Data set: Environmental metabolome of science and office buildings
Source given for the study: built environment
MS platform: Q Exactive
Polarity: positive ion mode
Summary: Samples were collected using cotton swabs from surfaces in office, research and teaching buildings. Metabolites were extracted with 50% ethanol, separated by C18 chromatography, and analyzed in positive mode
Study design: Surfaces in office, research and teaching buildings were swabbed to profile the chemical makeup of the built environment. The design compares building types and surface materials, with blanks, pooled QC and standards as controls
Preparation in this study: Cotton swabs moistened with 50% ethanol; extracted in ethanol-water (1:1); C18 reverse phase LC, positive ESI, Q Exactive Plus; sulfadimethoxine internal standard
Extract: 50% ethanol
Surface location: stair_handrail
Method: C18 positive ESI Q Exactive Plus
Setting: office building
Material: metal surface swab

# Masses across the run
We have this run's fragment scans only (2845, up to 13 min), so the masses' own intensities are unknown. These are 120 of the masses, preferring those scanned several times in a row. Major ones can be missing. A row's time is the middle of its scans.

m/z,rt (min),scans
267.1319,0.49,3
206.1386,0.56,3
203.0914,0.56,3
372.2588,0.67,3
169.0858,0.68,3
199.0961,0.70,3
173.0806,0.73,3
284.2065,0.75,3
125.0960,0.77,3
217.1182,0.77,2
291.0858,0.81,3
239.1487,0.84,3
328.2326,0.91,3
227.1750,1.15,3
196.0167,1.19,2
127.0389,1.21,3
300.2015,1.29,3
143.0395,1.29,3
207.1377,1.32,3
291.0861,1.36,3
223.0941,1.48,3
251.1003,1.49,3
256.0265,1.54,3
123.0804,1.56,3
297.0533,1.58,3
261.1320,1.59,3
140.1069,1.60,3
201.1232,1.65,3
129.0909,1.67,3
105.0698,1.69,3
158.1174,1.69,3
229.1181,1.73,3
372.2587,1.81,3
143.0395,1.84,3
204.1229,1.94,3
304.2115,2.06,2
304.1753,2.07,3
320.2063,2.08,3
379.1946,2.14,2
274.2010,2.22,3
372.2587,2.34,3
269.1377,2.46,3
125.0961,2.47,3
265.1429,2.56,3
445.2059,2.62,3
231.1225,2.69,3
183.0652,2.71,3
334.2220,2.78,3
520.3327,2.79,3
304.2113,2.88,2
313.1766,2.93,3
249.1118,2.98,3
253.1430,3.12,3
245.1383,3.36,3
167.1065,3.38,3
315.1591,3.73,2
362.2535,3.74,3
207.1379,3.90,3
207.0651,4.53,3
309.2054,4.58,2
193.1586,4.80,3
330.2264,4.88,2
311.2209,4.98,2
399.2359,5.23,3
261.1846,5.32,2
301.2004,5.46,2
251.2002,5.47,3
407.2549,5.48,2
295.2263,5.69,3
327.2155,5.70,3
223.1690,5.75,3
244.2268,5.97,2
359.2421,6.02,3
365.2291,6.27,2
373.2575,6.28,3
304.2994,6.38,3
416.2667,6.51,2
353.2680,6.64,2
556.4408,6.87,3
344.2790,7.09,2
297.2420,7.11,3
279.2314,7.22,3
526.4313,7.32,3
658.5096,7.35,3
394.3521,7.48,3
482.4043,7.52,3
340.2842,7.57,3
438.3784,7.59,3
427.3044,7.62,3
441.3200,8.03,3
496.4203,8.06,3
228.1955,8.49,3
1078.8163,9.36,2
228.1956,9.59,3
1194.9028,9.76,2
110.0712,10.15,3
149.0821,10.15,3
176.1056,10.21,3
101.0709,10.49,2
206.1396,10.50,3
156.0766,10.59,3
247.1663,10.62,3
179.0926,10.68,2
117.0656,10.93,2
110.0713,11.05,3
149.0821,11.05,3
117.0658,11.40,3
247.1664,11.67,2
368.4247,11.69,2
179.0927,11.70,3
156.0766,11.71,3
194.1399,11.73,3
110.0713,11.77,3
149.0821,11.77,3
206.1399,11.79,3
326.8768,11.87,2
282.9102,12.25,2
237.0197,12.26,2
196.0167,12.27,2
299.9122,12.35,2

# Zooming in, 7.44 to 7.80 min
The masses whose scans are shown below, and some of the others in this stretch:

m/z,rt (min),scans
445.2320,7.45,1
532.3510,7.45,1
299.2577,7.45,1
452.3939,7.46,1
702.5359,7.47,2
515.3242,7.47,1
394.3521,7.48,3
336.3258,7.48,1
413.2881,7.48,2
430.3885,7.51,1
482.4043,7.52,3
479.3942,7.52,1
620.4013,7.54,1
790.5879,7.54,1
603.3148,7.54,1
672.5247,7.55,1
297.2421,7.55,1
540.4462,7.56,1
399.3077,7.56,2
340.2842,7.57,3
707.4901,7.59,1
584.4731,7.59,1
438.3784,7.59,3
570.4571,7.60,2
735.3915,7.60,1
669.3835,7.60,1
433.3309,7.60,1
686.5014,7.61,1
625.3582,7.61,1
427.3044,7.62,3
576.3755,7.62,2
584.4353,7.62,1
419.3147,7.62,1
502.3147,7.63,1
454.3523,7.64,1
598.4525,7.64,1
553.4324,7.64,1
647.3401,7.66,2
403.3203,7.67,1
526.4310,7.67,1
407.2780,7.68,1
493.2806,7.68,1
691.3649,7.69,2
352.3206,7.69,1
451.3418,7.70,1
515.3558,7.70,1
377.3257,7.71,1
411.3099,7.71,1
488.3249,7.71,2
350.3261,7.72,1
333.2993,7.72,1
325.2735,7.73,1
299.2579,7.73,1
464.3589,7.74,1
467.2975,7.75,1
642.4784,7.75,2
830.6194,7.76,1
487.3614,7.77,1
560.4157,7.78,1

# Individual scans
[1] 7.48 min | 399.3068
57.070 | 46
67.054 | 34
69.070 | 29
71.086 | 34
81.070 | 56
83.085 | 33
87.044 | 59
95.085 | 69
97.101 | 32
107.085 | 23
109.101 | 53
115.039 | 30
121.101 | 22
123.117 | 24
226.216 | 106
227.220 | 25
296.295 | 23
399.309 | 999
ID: By mass alone: 109.101 C8H13+, 95.085 C7H11+, 87.044 C4H7O2+, 81.070 C6H9+, 57.070 C4H9+. Formula: undetermined. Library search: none.

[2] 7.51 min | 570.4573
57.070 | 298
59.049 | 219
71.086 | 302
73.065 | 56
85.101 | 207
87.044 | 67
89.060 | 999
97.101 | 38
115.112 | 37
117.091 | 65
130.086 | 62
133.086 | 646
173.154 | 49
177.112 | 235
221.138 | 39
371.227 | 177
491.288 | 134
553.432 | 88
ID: Ion formula C29H64NO9+; adduct and structure open. Likely class: Organooxygen compounds.

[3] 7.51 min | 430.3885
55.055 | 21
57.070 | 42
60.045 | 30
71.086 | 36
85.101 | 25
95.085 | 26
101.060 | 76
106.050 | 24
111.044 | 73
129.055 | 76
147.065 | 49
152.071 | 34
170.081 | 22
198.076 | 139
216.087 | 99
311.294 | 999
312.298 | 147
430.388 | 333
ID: Tentative composition C25H52NO4+.
Ranked candidates for C25H52NO4 [M]+: 45% bis(2-hydroxyethyl)-methyl-(2-octadecanoyloxyethyl)azanium, CCCCCCCCCCCCCCCCCC(=O)OCC[N+](C)(CCO)CCO | 55% something else

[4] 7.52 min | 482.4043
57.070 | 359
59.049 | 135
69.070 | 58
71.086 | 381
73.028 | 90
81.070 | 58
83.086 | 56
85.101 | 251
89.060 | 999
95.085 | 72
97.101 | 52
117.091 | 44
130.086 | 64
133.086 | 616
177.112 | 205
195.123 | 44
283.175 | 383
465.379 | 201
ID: C25H56NO7+; most likely C25H52O7 as [M+NH4]+. No structure assigned. Likely class: Organooxygen compounds.

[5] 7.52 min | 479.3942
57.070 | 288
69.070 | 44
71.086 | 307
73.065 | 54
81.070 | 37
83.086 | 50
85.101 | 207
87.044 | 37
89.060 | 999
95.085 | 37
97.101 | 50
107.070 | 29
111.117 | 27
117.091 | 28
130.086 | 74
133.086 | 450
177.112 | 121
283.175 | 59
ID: [M+H]+ of C26H54O7; a weak lead is 3,6,9,12,15,18-Hexaoxadotriacontan-1-ol, CCCCCCCCCCCCCCOCCOCCOCCOCCOCCOCCO or something close to it. Likely class: Organooxygen compounds.

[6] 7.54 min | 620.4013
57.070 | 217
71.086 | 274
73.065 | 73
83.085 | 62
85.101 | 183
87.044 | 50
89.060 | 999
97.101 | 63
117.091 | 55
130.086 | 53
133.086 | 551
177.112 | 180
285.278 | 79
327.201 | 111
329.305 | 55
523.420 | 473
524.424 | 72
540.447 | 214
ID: Likely CCCCCCCCCCCCCCOCCOCCOCCOCCOCCOCCOCCOS(=O)(=O)O or a close isomer (C28H58O11S, [M+NH4]+). Likely class: Organic sulfuric acids and derivatives.

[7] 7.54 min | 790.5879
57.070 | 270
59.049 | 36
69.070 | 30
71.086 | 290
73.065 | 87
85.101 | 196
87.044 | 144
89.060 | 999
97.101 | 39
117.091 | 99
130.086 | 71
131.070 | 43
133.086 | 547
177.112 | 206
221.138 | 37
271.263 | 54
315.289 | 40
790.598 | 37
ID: C39H84NO14+; most likely C39H80O14 as [M+NH4]+. No structure assigned. Likely class: Organooxygen compounds.
Ranked candidates for C39H80O14 [M+NH4]+: 26% CCCCCCCCCCCCCOCCOCCOCCOCCOCCOCCOCCOCCOCCOCCOCCOCCOCCO | 5% CC(C)CCCCCCCCCCOCCOCCOCCOCCOCCOCCOCCOCCOCCOCCOCCOCCOCCO | 69% something else

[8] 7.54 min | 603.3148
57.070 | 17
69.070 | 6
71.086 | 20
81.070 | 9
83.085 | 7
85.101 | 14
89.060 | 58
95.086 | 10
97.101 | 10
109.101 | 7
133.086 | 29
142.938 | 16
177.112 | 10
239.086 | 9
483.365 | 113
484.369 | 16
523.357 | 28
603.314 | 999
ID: Precursor loses SO3 to 523.357. By mass alone: 133.086 C6H13O3+, 89.060 C4H9O2+, 85.101 C6H13+, 71.086 C5H11+, 57.070 C4H9+. Formula: undetermined. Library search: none.

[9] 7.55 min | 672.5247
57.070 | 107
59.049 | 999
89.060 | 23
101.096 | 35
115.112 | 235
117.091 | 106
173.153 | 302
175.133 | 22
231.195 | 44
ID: C34H74NO11+; most likely C34H70O11 as [M+NH4]+. No structure assigned. Likely class: Organooxygen compounds.
Ranked candidates for C34H70O11 [M+NH4]+: 20% CCCCOC(C)COC(C)COC(C)COC(C)COC(C)COC(C)COC(C)COC(C)COC(C)COC(C)CO | 18% CCCCOCC(C)OCC(C)OCC(C)OCC(C)OCC(C)OCC(C)OCC(C)OCC(C)OCC(C)OCC(C)O (in silico) | 62% something else

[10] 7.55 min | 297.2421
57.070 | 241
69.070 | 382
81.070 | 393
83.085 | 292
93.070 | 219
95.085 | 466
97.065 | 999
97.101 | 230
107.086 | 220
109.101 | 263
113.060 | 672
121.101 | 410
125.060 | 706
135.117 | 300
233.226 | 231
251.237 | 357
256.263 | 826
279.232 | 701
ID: Ion formula C18H33O3+; adduct and structure open.

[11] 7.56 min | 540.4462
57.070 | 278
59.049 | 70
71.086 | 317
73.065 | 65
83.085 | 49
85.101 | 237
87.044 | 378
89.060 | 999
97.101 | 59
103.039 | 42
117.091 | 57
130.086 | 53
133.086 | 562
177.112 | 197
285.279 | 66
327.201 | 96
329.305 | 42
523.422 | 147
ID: [M+NH4]+ of C28H58O8; a weak lead is CCCCCCCCCCCCCCOCCOCCOCCOCCOCCOCCOCCO or something close to it. Likely class: Organooxygen compounds.

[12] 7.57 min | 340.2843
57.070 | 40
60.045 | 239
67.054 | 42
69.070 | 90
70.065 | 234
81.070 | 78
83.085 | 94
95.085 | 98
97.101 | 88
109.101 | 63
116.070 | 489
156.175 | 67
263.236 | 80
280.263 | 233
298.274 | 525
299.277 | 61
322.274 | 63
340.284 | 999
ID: Ion formula C20H38NO3+; adduct and structure open.

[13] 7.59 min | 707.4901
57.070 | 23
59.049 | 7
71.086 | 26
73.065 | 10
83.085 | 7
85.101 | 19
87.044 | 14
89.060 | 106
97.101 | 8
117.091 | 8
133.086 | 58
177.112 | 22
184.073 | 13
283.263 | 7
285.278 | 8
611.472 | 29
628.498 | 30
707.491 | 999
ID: Tentative composition C35H72NaO12+. Another ion of the same compound would help confirm this.

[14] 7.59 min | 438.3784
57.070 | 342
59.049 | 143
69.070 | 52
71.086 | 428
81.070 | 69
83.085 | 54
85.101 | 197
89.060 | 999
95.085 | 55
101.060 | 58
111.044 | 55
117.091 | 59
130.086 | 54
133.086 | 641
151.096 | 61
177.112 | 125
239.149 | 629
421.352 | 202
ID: C23H52NO6+; most likely C23H48O6 as [M+NH4]+. No structure assigned. Likely class: Organooxygen compounds.

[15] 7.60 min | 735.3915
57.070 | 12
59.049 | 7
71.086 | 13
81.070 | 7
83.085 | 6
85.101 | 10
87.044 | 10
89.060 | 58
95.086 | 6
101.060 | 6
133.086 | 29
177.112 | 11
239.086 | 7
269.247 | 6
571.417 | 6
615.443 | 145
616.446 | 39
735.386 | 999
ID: By mass alone: 133.086 C6H13O3+, 89.060 C4H9O2+, 87.044 C4H7O2+, 71.086 C5H11+, 57.070 C4H9+. Formula: undetermined. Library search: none.

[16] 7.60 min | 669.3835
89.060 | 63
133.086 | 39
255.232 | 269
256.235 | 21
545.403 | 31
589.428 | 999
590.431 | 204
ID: Precursor loses SO3 to 589.428. [M+Na]+ of C30H62O12S; a weak lead is CCCCCCCCCCCCCCOCCOCCOCCOCCOCCOCCOCCOCCOS(=O)(=O)O or something close to it.

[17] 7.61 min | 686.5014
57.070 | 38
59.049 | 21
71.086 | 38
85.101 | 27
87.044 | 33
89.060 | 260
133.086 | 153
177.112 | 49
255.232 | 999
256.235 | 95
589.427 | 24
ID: [M+NH4]+ of C34H68O12; a weak lead is CCCCCCCCCCCCCC(=O)OCCOCCOCCOCCOCCOCCOCCOCCOCCOCCO or something close to it. Likely class: Fatty Acyls.

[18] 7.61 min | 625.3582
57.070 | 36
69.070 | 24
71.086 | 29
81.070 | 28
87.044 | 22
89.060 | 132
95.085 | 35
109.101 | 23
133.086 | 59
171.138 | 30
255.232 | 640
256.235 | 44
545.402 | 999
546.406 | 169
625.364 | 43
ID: Elutes with scan 6, and the two masses fit one molecule, C28H58O11S, as [M+NH4]+ there and [M+Na]+ here. The ion is then C28H58NaO11S+.

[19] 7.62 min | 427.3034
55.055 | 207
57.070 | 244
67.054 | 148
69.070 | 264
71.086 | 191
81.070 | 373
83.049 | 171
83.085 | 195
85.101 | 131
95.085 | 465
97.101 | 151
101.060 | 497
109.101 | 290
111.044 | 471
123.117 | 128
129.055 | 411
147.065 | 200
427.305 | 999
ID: By mass alone: 129.055 C6H9O3+, 111.044 C6H7O2+, 101.060 C5H9O2+, 95.085 C7H11+, 81.070 C6H9+. Ranked ion formulas (unconfirmed): C24H43O6+, score 0.46. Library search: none.

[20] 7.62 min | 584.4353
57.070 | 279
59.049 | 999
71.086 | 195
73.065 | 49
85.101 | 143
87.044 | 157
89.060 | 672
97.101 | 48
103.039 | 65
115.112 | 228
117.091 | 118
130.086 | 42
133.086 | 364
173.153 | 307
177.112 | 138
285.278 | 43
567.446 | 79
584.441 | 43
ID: Tentative composition C29H62NO10+.

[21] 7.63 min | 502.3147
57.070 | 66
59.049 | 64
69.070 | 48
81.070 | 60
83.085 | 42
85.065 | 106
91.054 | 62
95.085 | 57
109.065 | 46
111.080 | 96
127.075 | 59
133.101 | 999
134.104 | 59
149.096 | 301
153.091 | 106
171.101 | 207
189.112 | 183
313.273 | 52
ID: [M+NH4]+ of C29H40O6, probably CCCc1ccc(C2OC(C(O)CO)C3OC(c4ccc(CCC)cc4)OC(CCC)C3O2)cc1. Likely class: Benzene and substituted derivatives.
Ranked candidates for C29H40O6 [M+NH4]+: 80% CCCc1ccc(C2OC(C(O)CO)C3OC(c4ccc(CCC)cc4)OC(CCC)C3O2)cc1 | 20% something else

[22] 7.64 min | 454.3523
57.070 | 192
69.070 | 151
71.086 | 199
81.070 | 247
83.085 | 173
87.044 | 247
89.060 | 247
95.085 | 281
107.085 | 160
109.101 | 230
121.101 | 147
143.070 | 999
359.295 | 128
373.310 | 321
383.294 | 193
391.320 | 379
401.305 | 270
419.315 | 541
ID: C26H48NO5+; most likely C26H44O5 as [M+NH4]+. No structure assigned.
Ranked candidates for C26H44O5 [M+NH4]+: 8% CCCCCCCCC=CCCCCCCCC=C1CC(CO)(COC(C)=O)OC1=O | 7% stolonic acid B, CCCCC=CC=CCCCCCCCCC1CCC(C2CCC(CC(=O)O)OO2)O1 | 85% something else

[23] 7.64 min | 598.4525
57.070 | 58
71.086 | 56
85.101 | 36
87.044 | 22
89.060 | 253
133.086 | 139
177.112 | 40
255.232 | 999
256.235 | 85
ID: Likely CCCCCCCCCCCCCC(=O)OCCOCCOCCOCCOCCOCCOCCOCCO or a close isomer (C30H60O10, [M+NH4]+). Likely class: Fatty Acyls.

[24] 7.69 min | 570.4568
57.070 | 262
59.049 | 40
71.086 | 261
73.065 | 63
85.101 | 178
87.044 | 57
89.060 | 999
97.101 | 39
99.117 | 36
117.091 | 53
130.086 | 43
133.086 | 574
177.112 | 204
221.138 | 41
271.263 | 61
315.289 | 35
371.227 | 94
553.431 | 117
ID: Precursor loses NH3 to 553.431. [M+NH4]+ of C29H60O9; a weak lead is CCCCCCCCCCCCCOCCOCCOCCOCCOCCOCCOCCOCCO or something close to it. Likely class: Organooxygen compounds.
Ranked candidates for C29H60O9 [M+NH4]+: 41% CCCCCCCCCCCCCOCCOCCOCCOCCOCCOCCOCCOCCO | 10% CC(C)CCCCCCCCCCOCCOCCOCCOCCOCCOCCOCCOCCO | 49% something else

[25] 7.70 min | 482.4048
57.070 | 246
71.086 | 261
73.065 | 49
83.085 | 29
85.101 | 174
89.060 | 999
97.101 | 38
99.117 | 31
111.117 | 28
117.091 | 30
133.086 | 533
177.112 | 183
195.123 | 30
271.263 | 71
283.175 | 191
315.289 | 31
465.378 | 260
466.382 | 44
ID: C25H56NO7+; most likely C25H52O7 as [M+NH4]+. No structure assigned. Likely class: Organooxygen compounds.

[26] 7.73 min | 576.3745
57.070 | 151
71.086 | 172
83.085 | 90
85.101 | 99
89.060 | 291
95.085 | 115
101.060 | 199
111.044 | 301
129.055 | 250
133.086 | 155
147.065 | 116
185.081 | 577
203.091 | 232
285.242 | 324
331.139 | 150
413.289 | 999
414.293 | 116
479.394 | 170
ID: Tentative composition C29H54NO10+.

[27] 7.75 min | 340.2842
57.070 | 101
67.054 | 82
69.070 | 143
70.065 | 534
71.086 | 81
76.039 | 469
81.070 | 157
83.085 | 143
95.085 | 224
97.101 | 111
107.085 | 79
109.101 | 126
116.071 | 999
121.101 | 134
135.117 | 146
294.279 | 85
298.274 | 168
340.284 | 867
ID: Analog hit: FA 18:1 amide of valine | [M+H]+ | delta -42.0470 | -C3H6. Likely C20H37NO3, observed as [M+H]+. The formula is firmer than the structure.

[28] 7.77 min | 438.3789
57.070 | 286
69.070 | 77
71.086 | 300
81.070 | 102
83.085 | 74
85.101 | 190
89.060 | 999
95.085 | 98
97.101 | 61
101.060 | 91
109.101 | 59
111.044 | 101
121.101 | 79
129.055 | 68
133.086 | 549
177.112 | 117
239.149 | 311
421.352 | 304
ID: C23H52NO6+; most likely C23H48O6 as [M+NH4]+. No structure assigned. Likely class: Organooxygen compounds.

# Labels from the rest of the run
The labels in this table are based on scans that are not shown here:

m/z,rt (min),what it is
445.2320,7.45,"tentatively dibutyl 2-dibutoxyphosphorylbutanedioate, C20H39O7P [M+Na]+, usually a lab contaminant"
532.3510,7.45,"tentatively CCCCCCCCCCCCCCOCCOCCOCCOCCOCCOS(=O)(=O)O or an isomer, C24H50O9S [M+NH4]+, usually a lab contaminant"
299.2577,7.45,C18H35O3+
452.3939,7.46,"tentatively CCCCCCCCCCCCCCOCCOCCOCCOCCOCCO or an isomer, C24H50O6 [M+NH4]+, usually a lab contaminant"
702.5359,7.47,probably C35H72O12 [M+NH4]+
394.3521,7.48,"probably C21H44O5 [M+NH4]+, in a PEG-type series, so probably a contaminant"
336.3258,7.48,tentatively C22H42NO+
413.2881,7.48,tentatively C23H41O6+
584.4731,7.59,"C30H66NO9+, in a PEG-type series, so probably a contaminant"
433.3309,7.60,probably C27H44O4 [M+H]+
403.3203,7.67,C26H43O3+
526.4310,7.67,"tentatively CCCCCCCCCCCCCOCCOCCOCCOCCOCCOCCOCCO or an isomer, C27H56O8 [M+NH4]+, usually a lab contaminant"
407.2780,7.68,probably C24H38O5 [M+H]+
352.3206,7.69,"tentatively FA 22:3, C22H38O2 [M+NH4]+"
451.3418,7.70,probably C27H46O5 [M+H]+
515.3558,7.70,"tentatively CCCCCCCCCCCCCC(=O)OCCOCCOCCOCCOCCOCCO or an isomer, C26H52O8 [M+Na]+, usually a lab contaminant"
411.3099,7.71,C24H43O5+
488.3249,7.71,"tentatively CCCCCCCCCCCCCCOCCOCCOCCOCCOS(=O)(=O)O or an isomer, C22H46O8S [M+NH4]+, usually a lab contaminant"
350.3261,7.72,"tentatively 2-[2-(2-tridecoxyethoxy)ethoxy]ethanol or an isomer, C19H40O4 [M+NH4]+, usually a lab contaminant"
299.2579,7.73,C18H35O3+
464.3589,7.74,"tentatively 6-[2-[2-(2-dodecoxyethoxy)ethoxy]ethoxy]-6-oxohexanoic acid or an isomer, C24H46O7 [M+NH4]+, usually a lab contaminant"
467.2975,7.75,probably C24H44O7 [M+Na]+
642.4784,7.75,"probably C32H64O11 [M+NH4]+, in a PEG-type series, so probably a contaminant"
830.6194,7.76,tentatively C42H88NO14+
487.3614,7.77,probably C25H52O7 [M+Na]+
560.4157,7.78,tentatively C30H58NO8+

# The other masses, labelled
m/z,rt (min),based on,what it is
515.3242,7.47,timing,"probably [M+H]+ of the molecule that gives 532.3510 (tentatively CCCCCCCCCCCCCCOCCOCCOCCOCCOCCOS(=O)(=O)O or an isomer), usually a lab contaminant"
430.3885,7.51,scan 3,tentatively C25H52NO4+
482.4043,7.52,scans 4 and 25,"probably C25H52O7 [M+NH4]+, in a PEG-type series, so probably a contaminant"
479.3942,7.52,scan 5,"tentatively 3,6,9,12,15,18-Hexaoxadotriacontan-1-ol or an isomer, C26H54O7 [M+H]+, usually a lab contaminant"
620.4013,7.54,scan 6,"likely CCCCCCCCCCCCCCOCCOCCOCCOCCOCCOCCOCCOS(=O)(=O)O or an isomer, C28H58O11S [M+NH4]+, usually a lab contaminant"
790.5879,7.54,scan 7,probably C39H80O14 [M+NH4]+
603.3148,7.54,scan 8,unassigned
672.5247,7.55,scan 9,"probably C34H70O11 [M+NH4]+, in a PEG-type series, so probably a contaminant"
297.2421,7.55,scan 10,C18H33O3+
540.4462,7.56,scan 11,"tentatively CCCCCCCCCCCCCCOCCOCCOCCOCCOCCOCCOCCO or an isomer, C28H58O8 [M+NH4]+, usually a lab contaminant"
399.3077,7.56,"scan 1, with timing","probably [M+Na]+ of the molecule that gives 394.3521 (C21H44O5), in a PEG-type series, so probably a contaminant"
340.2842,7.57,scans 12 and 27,probably C20H37NO3 [M+H]+
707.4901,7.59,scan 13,tentatively C35H72NaO12+
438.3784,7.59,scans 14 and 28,"probably C23H48O6 [M+NH4]+, in a PEG-type series, so probably a contaminant"
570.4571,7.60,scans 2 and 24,"tentatively CCCCCCCCCCCCCOCCOCCOCCOCCOCCOCCOCCOCCO or an isomer, C29H60O9 [M+NH4]+, usually a lab contaminant"
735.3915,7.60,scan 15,unassigned
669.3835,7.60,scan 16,"tentatively CCCCCCCCCCCCCCOCCOCCOCCOCCOCCOCCOCCOCCOS(=O)(=O)O or an isomer, C30H62O12S [M+Na]+, usually a lab contaminant"
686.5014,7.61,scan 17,"tentatively CCCCCCCCCCCCCC(=O)OCCOCCOCCOCCOCCOCCOCCOCCOCCOCCO or an isomer, C34H68O12 [M+NH4]+, usually a lab contaminant"
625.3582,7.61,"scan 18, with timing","probably [M+Na]+ of the molecule that gives 620.4013 (C28H58O11S), usually a lab contaminant"
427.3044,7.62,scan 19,unassigned
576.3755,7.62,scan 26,tentatively C29H54NO10+
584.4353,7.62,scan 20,tentatively C29H62NO10+
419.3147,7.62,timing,probably [M+H-H2O]+ of the molecule that gives 454.3523 (C26H44O5)
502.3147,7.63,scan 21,"likely CCCc1ccc(C2OC(C(O)CO)C3OC(c4ccc(CCC)cc4)OC(CCC)C3O2)cc1, C29H40O6 [M+NH4]+"
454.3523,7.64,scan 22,probably C26H44O5 [M+NH4]+
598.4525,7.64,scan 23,"likely CCCCCCCCCCCCCC(=O)OCCOCCOCCOCCOCCOCCOCCOCCO or an isomer, C30H60O10 [M+NH4]+, usually a lab contaminant"
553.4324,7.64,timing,"probably [M+H]+ of the molecule that gives 570.4571 (tentatively CCCCCCCCCCCCCOCCOCCOCCOCCOCCOCCOCCOCCO or an isomer), usually a lab contaminant"
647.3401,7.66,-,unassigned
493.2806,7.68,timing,"probably [M+Na]+ of the molecule that gives 488.3249 (tentatively CCCCCCCCCCCCCCOCCOCCOCCOCCOS(=O)(=O)O or an isomer), usually a lab contaminant"
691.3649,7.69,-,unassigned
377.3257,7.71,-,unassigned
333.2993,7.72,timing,"probably [M+H]+ of the molecule that gives 350.3261 (tentatively 2-[2-(2-tridecoxyethoxy)ethoxy]ethanol or an isomer), usually a lab contaminant"
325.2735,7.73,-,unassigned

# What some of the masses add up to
- At 7.45 min, 2 masses probably come from one molecule, tentatively CCCCCCCCCCCCCCOCCOCCOCCOCCOCCOS(=O)(=O)O or an isomer (C24H50O9S), usually a lab contaminant: 532.3510 [M+NH4]+ and 515.3242 [M+H]+.
- At 7.48 min, 2 masses probably come from one molecule, C21H44O5, in a PEG-type series, so probably a contaminant: 394.3521 [M+NH4]+ and 399.3077 [M+Na]+.
- At 7.54 min, 2 masses probably come from one molecule, likely CCCCCCCCCCCCCCOCCOCCOCCOCCOCCOCCOCCOS(=O)(=O)O or an isomer (C28H58O11S), usually a lab contaminant: 620.4013 [M+NH4]+ and 625.3582 [M+Na]+.
- At 7.60 min, 2 masses probably come from one molecule, tentatively CCCCCCCCCCCCCOCCOCCOCCOCCOCCOCCOCCOCCO or an isomer (C29H60O9), usually a lab contaminant: 570.4571 [M+NH4]+ and 553.4324 [M+H]+.
- At 7.64 min, 2 masses probably come from one molecule, C26H44O5: 454.3523 [M+NH4]+ and 419.3147 [M+H-H2O]+.
- At 7.71 min, 2 masses probably come from one molecule, tentatively CCCCCCCCCCCCCCOCCOCCOCCOCCOS(=O)(=O)O or an isomer (C22H46O8S), usually a lab contaminant: 488.3249 [M+NH4]+ and 493.2806 [M+Na]+.
- At 7.72 min, 2 masses probably come from one molecule, tentatively 2-[2-(2-tridecoxyethoxy)ethoxy]ethanol or an isomer (C19H40O4), usually a lab contaminant: 350.3261 [M+NH4]+ and 333.2993 [M+H]+.